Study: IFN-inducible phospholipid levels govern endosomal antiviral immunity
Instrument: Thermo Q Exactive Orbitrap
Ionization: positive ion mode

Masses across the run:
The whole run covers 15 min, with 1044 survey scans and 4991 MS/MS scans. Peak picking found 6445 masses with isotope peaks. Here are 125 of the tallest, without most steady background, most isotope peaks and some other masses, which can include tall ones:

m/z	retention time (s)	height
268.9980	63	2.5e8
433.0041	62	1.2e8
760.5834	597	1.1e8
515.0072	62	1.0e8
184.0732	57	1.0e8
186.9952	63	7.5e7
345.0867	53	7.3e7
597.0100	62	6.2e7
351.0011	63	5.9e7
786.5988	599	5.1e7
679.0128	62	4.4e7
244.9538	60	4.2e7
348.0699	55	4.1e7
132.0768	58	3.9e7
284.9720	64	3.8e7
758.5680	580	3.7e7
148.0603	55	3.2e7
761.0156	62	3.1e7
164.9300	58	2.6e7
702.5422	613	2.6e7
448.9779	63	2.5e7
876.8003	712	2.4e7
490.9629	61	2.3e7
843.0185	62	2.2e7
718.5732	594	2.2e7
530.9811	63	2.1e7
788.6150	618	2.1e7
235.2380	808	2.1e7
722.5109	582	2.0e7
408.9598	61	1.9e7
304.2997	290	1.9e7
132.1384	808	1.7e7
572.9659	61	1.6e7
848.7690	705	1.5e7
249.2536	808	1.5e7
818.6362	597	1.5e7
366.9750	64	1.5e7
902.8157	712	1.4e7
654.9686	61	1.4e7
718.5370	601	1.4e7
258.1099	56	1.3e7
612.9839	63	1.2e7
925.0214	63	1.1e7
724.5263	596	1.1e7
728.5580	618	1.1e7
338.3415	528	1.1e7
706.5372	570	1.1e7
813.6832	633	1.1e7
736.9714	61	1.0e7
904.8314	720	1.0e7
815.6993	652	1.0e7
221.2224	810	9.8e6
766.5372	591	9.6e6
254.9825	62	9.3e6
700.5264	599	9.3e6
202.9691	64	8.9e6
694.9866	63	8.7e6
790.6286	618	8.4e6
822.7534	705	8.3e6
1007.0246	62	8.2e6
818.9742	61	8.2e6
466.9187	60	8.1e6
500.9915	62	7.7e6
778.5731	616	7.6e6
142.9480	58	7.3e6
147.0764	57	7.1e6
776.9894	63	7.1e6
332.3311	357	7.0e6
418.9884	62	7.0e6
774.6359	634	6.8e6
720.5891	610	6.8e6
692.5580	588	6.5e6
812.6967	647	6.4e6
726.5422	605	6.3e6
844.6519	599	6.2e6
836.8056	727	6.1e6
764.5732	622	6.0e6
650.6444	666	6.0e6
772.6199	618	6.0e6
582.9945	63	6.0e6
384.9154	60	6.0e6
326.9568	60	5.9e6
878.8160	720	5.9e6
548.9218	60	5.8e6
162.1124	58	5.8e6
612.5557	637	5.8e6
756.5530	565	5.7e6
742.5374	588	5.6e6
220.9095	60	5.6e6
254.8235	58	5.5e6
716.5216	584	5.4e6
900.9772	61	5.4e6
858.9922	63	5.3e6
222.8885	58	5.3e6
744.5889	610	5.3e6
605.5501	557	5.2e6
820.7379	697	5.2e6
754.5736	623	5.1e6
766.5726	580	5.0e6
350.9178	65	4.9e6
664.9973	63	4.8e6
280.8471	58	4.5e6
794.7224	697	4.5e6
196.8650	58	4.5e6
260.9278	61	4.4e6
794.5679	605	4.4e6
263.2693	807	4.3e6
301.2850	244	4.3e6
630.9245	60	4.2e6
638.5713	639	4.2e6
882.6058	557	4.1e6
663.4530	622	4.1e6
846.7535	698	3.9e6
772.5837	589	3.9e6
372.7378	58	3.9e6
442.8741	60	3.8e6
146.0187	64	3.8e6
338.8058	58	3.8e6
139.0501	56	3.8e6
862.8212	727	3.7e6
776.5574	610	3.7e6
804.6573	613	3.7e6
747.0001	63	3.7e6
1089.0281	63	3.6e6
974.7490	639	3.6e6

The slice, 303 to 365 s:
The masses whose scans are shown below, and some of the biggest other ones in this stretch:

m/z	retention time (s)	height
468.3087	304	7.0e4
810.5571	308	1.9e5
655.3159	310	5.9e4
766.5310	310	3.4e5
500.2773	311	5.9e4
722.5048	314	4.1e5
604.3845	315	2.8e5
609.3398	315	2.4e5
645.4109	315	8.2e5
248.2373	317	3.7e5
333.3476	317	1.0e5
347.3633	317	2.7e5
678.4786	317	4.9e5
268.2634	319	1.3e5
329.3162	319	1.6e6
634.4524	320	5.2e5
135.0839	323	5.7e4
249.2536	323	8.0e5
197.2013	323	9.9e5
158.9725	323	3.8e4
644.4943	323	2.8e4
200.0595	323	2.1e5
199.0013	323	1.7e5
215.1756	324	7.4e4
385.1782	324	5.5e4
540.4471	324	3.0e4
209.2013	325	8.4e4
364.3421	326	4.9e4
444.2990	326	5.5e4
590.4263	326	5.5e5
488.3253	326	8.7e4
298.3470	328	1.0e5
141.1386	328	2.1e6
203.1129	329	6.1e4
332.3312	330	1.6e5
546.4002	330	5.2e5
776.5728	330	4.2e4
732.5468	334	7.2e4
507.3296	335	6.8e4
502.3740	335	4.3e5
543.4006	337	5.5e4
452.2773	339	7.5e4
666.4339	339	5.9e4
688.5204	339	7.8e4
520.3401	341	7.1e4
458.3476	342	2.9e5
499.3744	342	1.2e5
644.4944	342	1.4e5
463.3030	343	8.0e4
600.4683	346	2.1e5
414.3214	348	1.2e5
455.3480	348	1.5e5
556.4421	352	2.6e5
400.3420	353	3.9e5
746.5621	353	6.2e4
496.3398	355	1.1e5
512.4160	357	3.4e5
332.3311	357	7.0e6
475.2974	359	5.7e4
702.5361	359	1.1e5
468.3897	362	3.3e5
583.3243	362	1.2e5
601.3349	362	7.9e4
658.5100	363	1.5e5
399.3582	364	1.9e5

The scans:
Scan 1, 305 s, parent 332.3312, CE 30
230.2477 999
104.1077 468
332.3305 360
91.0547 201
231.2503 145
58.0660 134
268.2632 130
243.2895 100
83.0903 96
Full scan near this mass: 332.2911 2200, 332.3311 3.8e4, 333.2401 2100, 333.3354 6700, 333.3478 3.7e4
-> Low-mass fragments fit 104.1077 C5H14NO+, 91.0547 C7H7+. Possible markers: 104.1077 (choline), 91.0547 (benzyl or tropylium). No formula scored well. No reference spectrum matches.

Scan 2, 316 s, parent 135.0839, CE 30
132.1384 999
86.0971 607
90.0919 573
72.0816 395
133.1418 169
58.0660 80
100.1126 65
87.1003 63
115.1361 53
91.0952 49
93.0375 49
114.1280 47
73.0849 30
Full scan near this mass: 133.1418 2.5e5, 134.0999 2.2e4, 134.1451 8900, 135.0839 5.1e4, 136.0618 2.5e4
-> Low-mass fragments fit 72.0816 C4H10N+. No formula scored well. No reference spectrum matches.

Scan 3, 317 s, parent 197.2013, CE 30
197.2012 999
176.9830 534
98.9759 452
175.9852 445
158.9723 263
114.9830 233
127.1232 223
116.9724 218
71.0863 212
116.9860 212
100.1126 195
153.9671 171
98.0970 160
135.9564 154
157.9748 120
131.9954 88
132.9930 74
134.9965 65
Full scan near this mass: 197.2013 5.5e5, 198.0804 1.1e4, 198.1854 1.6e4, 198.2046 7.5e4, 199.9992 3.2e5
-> Tentative composition C12H25N2+. The call may need more than this one scan. Much of the strong signal is not assigned to this ion.

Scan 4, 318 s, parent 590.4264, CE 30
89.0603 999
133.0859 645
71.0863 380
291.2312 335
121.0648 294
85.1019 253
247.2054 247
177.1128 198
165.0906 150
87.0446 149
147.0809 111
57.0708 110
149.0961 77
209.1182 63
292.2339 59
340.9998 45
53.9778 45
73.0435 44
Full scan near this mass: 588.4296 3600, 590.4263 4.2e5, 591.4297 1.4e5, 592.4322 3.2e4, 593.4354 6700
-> C31H60NO9+; most likely C31H56O9 as [M+NH4]+. No structure assigned. Likely class: Phenol ethers.
Candidates for C31H56O9 [M+NH4]+, with the chance of each:
  CCCCCCCCCc1ccc(OCCOCCOCCOCCOCCOCCOCCOCCO)cc1 42%
  CCCCCCC(C)(C)c1ccc(OCCOCCOCCOCCOCCOCCOCCOCCO)cc1 7%
  CCC(C)CCC(CC)c1ccc(OCCOCCOCCOCCOCCOCCOCCOCCO)cc1 3%
  not listed 48%
Peak formulas, by exact mass:
  57.0708 C4H9+
  71.0863 C5H11+
  85.1019 C6H13+
  87.0446 C4H7O2+
  121.0648 C8H9O+
  147.0809 C10H11O+
  149.0961 C10H13O+
  209.1182 C12H17O3+

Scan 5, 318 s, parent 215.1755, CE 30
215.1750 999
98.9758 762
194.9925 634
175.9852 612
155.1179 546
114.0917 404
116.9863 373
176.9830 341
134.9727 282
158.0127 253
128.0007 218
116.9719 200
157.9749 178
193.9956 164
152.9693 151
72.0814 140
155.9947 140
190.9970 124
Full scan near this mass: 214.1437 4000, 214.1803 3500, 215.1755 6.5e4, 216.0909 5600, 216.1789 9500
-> Tentative composition C11H23N2O2+. The call may need more than this one scan. Much of the strong signal is not assigned to this ion.

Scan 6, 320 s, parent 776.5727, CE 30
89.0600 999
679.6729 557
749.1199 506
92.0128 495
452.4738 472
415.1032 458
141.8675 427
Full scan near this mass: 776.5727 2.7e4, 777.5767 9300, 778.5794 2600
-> Composition C38H82NO14+; not identified further. This scan alone may not settle the call.

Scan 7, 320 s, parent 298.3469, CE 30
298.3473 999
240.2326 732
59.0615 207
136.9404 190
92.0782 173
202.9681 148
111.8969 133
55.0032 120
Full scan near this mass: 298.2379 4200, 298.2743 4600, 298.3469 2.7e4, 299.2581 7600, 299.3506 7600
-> Tentative composition C20H44N+. This scan alone may not settle the call. Much of the strong signal is not assigned to this ion.

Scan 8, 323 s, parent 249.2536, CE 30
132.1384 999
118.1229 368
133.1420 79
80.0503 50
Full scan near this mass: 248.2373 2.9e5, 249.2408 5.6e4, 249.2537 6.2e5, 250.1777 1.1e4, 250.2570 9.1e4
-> Low-mass fragments fit 132.1384 C7H18NO+, 118.1229 C6H16NO+. No formula scored well. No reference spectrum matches.

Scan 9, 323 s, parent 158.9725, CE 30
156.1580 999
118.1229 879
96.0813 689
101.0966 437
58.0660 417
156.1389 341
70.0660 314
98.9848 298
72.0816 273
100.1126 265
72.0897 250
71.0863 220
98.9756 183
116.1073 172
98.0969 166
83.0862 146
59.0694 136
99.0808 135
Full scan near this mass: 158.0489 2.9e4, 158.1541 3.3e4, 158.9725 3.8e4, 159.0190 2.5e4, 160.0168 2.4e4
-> No formula scored well. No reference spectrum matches. The spectrum may be mixed.

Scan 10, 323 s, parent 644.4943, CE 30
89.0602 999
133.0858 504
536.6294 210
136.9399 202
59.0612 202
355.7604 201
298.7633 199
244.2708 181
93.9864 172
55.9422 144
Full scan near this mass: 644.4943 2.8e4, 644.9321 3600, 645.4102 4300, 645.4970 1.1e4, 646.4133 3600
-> [M+NH4]+ of C32H66O11; a weak lead is CCCCCCCCCCCCOCCOCCOCCOCCOCCOCCOCCOCCOCCOCCO or something close to it. Much of the strong signal is not assigned to this ion.

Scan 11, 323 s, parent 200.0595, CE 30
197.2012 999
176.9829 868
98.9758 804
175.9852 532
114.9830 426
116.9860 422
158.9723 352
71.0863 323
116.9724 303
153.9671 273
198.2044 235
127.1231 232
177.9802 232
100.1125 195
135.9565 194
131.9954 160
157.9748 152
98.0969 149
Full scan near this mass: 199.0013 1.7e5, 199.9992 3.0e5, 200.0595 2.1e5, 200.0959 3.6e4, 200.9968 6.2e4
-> Low-mass fragments fit 71.0863 C5H11+. No formula scored well. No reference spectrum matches. The spectrum may be mixed.

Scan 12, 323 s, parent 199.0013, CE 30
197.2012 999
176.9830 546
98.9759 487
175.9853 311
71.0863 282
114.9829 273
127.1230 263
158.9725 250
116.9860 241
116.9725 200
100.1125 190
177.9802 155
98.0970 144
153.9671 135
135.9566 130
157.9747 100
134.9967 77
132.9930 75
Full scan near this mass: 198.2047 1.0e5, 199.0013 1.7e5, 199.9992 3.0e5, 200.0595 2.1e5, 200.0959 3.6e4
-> No formula scored well. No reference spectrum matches. The spectrum may be mixed.

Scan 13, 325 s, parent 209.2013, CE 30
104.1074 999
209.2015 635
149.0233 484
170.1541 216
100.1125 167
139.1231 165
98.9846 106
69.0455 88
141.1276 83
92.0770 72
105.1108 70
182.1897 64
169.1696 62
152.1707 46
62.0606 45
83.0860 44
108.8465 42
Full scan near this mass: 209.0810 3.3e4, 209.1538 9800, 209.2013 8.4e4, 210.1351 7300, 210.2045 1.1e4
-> Tentative composition C13H25N2+. The call may need more than this one scan. Much of the strong signal is not assigned to this ion.

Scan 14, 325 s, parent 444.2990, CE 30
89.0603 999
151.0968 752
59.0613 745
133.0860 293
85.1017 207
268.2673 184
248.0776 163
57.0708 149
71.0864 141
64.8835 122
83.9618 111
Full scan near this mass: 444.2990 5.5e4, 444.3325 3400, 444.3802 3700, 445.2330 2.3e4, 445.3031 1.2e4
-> [M+NH4]+ of C20H42O7S; a weak lead is 2-[2-(2-tetradecoxyethoxy)ethoxy]ethyl hydrogen sulfate, CCCCCCCCCCCCCCOCCOCCOCCOS(=O)(=O)O or something close to it. Likely class: Organic sulfuric acids and derivatives.
Peak formulas, by exact mass:
  57.0708 C4H9+
  71.0864 C5H11+
  85.1017 C6H13+
  89.0603 C4H9O2+
  133.0860 C6H13O3+
  151.0968 C6H15O4+

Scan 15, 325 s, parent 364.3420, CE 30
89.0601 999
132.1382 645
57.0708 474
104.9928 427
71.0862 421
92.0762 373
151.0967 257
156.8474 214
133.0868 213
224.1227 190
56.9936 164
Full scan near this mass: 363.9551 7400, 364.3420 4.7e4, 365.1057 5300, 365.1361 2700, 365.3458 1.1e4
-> Tentative composition C20H46NO4+.
Peak formulas, by exact mass:
  57.0708 C4H9+
  71.0862 C5H11+
  151.0967 C6H15O4+

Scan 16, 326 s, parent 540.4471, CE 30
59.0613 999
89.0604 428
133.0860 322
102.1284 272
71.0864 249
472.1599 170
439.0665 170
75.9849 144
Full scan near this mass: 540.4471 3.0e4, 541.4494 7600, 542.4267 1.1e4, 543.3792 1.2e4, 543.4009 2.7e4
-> Tentative composition C28H62NO8+. Much of the strong signal is not assigned to this ion.

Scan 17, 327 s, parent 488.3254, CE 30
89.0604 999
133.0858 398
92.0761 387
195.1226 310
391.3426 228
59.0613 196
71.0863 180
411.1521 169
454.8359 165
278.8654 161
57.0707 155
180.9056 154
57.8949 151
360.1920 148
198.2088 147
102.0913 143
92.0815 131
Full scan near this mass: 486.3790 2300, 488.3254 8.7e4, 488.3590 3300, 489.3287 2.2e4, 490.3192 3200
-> Low-mass fragments fit 89.0604 C4H9O2+, 71.0863 C5H11+. Possible markers: 89.0604 (polyethylene glycol unit). No formula scored well. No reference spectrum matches.

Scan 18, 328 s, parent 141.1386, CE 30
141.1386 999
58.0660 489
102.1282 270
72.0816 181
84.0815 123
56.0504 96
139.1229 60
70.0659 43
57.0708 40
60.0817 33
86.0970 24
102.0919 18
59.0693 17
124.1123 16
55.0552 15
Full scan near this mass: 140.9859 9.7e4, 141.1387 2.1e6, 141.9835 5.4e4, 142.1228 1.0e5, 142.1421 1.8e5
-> C8H17N2+; most likely C8H16N2 as [M+H]+. No structure assigned.
Peak formulas, by exact mass:
  56.0504 C3H6N+ (loss of C5H11N)
  57.0708 C4H9+ (loss of C4H8N2)
  58.0660 C3H8N+ (loss of C5H9N)
  60.0817 C3H10N+ (loss of C5H7N)
  70.0659 C4H8N+ (loss of C4H9N)
  72.0816 C4H10N+ (loss of C4H7N)
  84.0815 C5H10N+ (loss of C3H7N)
  86.0970 C5H12N+ (loss of C3H5N)
  102.1282 C6H16N+ (loss of C2HN)
  141.1386 C8H17N2+ (precursor)

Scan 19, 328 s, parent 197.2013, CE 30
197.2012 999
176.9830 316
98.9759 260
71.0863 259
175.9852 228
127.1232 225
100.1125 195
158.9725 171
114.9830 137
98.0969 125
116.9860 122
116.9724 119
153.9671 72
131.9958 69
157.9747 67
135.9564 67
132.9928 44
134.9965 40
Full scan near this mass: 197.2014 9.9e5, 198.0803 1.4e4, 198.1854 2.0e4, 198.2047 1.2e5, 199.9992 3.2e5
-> Composition C12H25N2+; not identified further. This scan alone may not settle the call.

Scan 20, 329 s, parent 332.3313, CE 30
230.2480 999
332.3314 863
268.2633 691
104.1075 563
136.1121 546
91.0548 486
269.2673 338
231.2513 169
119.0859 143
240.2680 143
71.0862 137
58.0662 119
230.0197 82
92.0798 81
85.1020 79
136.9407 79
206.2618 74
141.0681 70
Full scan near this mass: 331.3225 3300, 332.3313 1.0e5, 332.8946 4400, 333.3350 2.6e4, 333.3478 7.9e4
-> Low-mass fragments fit 136.1121 C9H14N+, 119.0859 C9H11+, 104.1075 C5H14NO+, 91.0548 C7H7+, 85.1020 C6H13+, 71.0862 C5H11+. Possible markers: 104.1075 (choline), 91.0548 (benzyl or tropylium). No formula scored well. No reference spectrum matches.

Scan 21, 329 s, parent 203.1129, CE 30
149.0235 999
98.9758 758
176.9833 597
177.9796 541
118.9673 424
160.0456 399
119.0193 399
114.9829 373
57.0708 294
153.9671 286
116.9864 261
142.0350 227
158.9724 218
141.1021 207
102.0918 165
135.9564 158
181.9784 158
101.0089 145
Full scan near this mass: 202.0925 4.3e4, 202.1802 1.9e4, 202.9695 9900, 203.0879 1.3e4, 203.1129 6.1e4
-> Low-mass fragments fit 102.0918 C5H12NO+. No formula scored well. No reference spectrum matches. The spectrum may be mixed.

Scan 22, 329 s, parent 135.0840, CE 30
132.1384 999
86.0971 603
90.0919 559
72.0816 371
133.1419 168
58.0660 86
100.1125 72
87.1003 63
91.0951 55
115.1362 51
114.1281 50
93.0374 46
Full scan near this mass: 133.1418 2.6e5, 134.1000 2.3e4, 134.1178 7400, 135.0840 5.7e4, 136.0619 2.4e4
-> Low-mass fragments fit 72.0816 C4H10N+. No formula scored well. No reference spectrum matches.

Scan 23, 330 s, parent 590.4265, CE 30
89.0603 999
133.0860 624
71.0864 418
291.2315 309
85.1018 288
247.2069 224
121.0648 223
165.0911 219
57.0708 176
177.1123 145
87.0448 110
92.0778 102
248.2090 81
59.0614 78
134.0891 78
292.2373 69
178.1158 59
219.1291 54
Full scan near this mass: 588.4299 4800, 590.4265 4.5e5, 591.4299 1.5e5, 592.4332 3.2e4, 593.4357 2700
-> [M+NH4]+ of C31H56O9; a weak lead is CCCCCCCCCc1ccc(OCCOCCOCCOCCOCCOCCOCCOCCO)cc1 or something close to it.
Candidates for C31H56O9 [M+NH4]+, with the chance of each:
  CCCCCCCCCc1ccc(OCCOCCOCCOCCOCCOCCOCCOCCO)cc1 42%
  CCCCCCC(C)(C)c1ccc(OCCOCCOCCOCCOCCOCCOCCOCCO)cc1 7%
  CCC(C)CCC(CC)c1ccc(OCCOCCOCCOCCOCCOCCOCCOCCO)cc1 3%
  not listed 48%
Peak formulas, by exact mass:
  57.0708 C4H9+
  71.0864 C5H11+
  85.1018 C6H13+
  87.0448 C4H7O2+
  121.0648 C8H9O+
  165.0911 C10H13O2+
  247.2069 C17H27O+

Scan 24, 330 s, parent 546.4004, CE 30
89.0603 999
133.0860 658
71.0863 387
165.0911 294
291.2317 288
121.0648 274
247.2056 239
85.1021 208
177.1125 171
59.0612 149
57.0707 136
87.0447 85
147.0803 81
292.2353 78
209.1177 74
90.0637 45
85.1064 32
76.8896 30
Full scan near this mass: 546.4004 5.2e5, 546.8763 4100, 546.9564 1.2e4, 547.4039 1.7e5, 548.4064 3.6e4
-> C29H56NO8+; most likely C29H52O8 as [M+NH4]+. No structure assigned.
Candidates for C29H52O8 [M+NH4]+, with the chance of each:
  CCCCCCCCCc1ccc(OCCOCCOCCOCCOCCOCCOCCO)cc1 49%
  CCCCCCC(C)(C)c1ccc(OCCOCCOCCOCCOCCOCCOCCO)cc1 6%
  CCC(C)CCC(CC)c1ccc(OCCOCCOCCOCCOCCOCCOCCO)cc1 5%
  CC(C)CCCCCCc1ccc(OCCOCCOCCOCCOCCOCCOCCO)cc1 3%
  not listed 37%
Peak formulas, by exact mass:
  57.0707 C4H9+
  71.0863 C5H11+
  85.1021 C6H13+
  87.0447 C4H7O2+
  121.0648 C8H9O+
  147.0803 C10H11O+
  165.0911 C10H13O2+
  209.1177 C12H17O3+

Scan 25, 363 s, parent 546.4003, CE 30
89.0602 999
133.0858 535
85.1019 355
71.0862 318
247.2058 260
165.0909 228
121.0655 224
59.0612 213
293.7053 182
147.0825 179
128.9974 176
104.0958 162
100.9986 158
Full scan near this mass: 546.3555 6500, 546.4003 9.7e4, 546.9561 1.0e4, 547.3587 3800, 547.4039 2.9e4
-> C29H56NO8+; most likely C29H52O8 as [M+NH4]+. No structure assigned.
Candidates for C29H52O8 [M+NH4]+, with the chance of each:
  CCCCCCCCCc1ccc(OCCOCCOCCOCCOCCOCCOCCO)cc1 49%
  CCCCCCC(C)(C)c1ccc(OCCOCCOCCOCCOCCOCCOCCO)cc1 6%
  CCC(C)CCC(CC)c1ccc(OCCOCCOCCOCCOCCOCCOCCO)cc1 5%
  CC(C)CCCCCCc1ccc(OCCOCCOCCOCCOCCOCCOCCO)cc1 3%
  not listed 37%
Peak formulas, by exact mass:
  71.0862 C5H11+
  85.1019 C6H13+
  121.0655 C8H9O+
  165.0909 C10H13O2+
  247.2058 C17H27O+

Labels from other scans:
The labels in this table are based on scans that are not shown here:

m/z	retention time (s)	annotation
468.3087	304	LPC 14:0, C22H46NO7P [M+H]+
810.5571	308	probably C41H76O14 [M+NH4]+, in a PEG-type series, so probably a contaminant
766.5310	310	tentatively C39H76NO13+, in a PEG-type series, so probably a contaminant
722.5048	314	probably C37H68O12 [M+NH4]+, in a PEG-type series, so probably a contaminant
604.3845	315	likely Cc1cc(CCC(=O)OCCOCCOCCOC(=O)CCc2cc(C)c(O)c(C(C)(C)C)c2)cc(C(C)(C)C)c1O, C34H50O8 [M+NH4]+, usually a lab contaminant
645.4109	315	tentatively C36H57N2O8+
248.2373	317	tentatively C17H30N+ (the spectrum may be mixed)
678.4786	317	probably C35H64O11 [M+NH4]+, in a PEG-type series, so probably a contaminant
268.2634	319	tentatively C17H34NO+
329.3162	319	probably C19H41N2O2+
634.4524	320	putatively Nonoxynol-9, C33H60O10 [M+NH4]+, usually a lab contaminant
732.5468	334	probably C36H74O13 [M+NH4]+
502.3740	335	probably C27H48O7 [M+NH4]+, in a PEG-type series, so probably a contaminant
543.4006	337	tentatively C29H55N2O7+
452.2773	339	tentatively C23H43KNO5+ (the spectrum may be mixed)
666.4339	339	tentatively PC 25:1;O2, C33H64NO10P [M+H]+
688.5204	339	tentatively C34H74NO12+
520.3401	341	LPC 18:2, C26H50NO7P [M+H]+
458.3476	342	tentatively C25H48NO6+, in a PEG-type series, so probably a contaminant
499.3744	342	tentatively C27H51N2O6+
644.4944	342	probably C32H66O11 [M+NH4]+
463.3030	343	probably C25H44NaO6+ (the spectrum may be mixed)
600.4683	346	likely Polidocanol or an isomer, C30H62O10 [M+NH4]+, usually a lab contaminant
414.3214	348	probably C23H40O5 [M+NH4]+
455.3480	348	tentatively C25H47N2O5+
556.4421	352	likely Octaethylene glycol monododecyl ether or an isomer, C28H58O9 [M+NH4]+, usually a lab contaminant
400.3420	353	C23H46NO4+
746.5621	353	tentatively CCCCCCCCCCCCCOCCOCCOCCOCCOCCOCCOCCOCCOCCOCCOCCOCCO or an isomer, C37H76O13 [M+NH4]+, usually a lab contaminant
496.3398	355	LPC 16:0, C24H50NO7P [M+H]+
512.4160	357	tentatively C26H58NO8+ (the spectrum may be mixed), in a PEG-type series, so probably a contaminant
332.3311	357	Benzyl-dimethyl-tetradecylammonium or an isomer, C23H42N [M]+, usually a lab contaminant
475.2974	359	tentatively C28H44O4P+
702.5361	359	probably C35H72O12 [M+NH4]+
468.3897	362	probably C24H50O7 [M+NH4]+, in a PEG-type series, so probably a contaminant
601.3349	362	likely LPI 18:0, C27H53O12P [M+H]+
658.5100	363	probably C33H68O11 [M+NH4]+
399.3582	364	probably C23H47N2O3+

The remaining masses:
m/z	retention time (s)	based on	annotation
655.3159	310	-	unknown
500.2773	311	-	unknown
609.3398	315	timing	probably [M+Na]+ of the molecule that gives 604.3845 (C34H50O8), usually a lab contaminant
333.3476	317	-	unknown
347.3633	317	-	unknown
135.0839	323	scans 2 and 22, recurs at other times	unknown (perhaps background, or a peak's tail)
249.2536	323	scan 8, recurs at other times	unknown (perhaps background, or a peak's tail)
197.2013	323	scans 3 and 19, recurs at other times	tentatively C12H25N2+ (the spectrum may be mixed) (perhaps background, or a peak's tail)
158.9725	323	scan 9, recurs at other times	unknown (perhaps background, or a peak's tail)
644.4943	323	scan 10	tentatively CCCCCCCCCCCCOCCOCCOCCOCCOCCOCCOCCOCCOCCOCCO or an isomer, C32H66O11 [M+NH4]+ (the spectrum may be mixed), usually a lab contaminant
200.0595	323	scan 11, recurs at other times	unknown (perhaps background, or a peak's tail)
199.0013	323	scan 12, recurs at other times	unknown (perhaps background, or a peak's tail)
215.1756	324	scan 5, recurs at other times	tentatively C11H23N2O2+ (the spectrum may be mixed) (perhaps background, or a peak's tail)
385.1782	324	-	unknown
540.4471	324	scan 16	tentatively C28H62NO8+ (the spectrum may be mixed)
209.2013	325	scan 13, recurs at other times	tentatively C13H25N2+ (the spectrum may be mixed) (perhaps background, or a peak's tail)
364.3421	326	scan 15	tentatively C20H46NO4+
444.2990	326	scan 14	tentatively 2-[2-(2-tetradecoxyethoxy)ethoxy]ethyl hydrogen sulfate or an isomer, C20H42O7S [M+NH4]+, usually a lab contaminant
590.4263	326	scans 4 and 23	tentatively CCCCCCCCCc1ccc(OCCOCCOCCOCCOCCOCCOCCOCCO)cc1 or an isomer, C31H56O9 [M+NH4]+, usually a lab contaminant
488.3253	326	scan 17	unknown
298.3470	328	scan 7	tentatively C20H44N+ (the spectrum may be mixed)
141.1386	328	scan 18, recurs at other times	probably C8H16N2 [M+H]+ (perhaps background, or a peak's tail)
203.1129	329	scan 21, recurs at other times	unknown (perhaps background, or a peak's tail)
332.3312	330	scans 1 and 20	unknown
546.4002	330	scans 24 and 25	probably C29H52O8 [M+NH4]+, in a PEG-type series, so probably a contaminant
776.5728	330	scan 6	probably C38H82NO14+
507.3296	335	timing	probably [M+Na]+ of the molecule that gives 502.3740 (C27H48O7), in a PEG-type series, so probably a contaminant
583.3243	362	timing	probably [M+H-H2O]+ of the molecule that gives 601.3349 (likely LPI 18:0)

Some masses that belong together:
- At 315 s, 2 masses probably come from one molecule, likely Cc1cc(CCC(=O)OCCOCCOCCOC(=O)CCc2cc(C)c(O)c(C(C)(C)C)c2)cc(C(C)(C)C)c1O (C34H50O8), usually a lab contaminant: 604.3845 [M+NH4]+ and 609.3398 [M+Na]+.
- At 335 s, 2 masses probably come from one molecule, C27H48O7, in a PEG-type series, so probably a contaminant: 502.3740 [M+NH4]+ and 507.3296 [M+Na]+.
- At 362 s, 2 masses probably come from one molecule, likely LPI 18:0 (C27H53O12P): 601.3349 [M+H]+ and 583.3243 [M+H-H2O]+.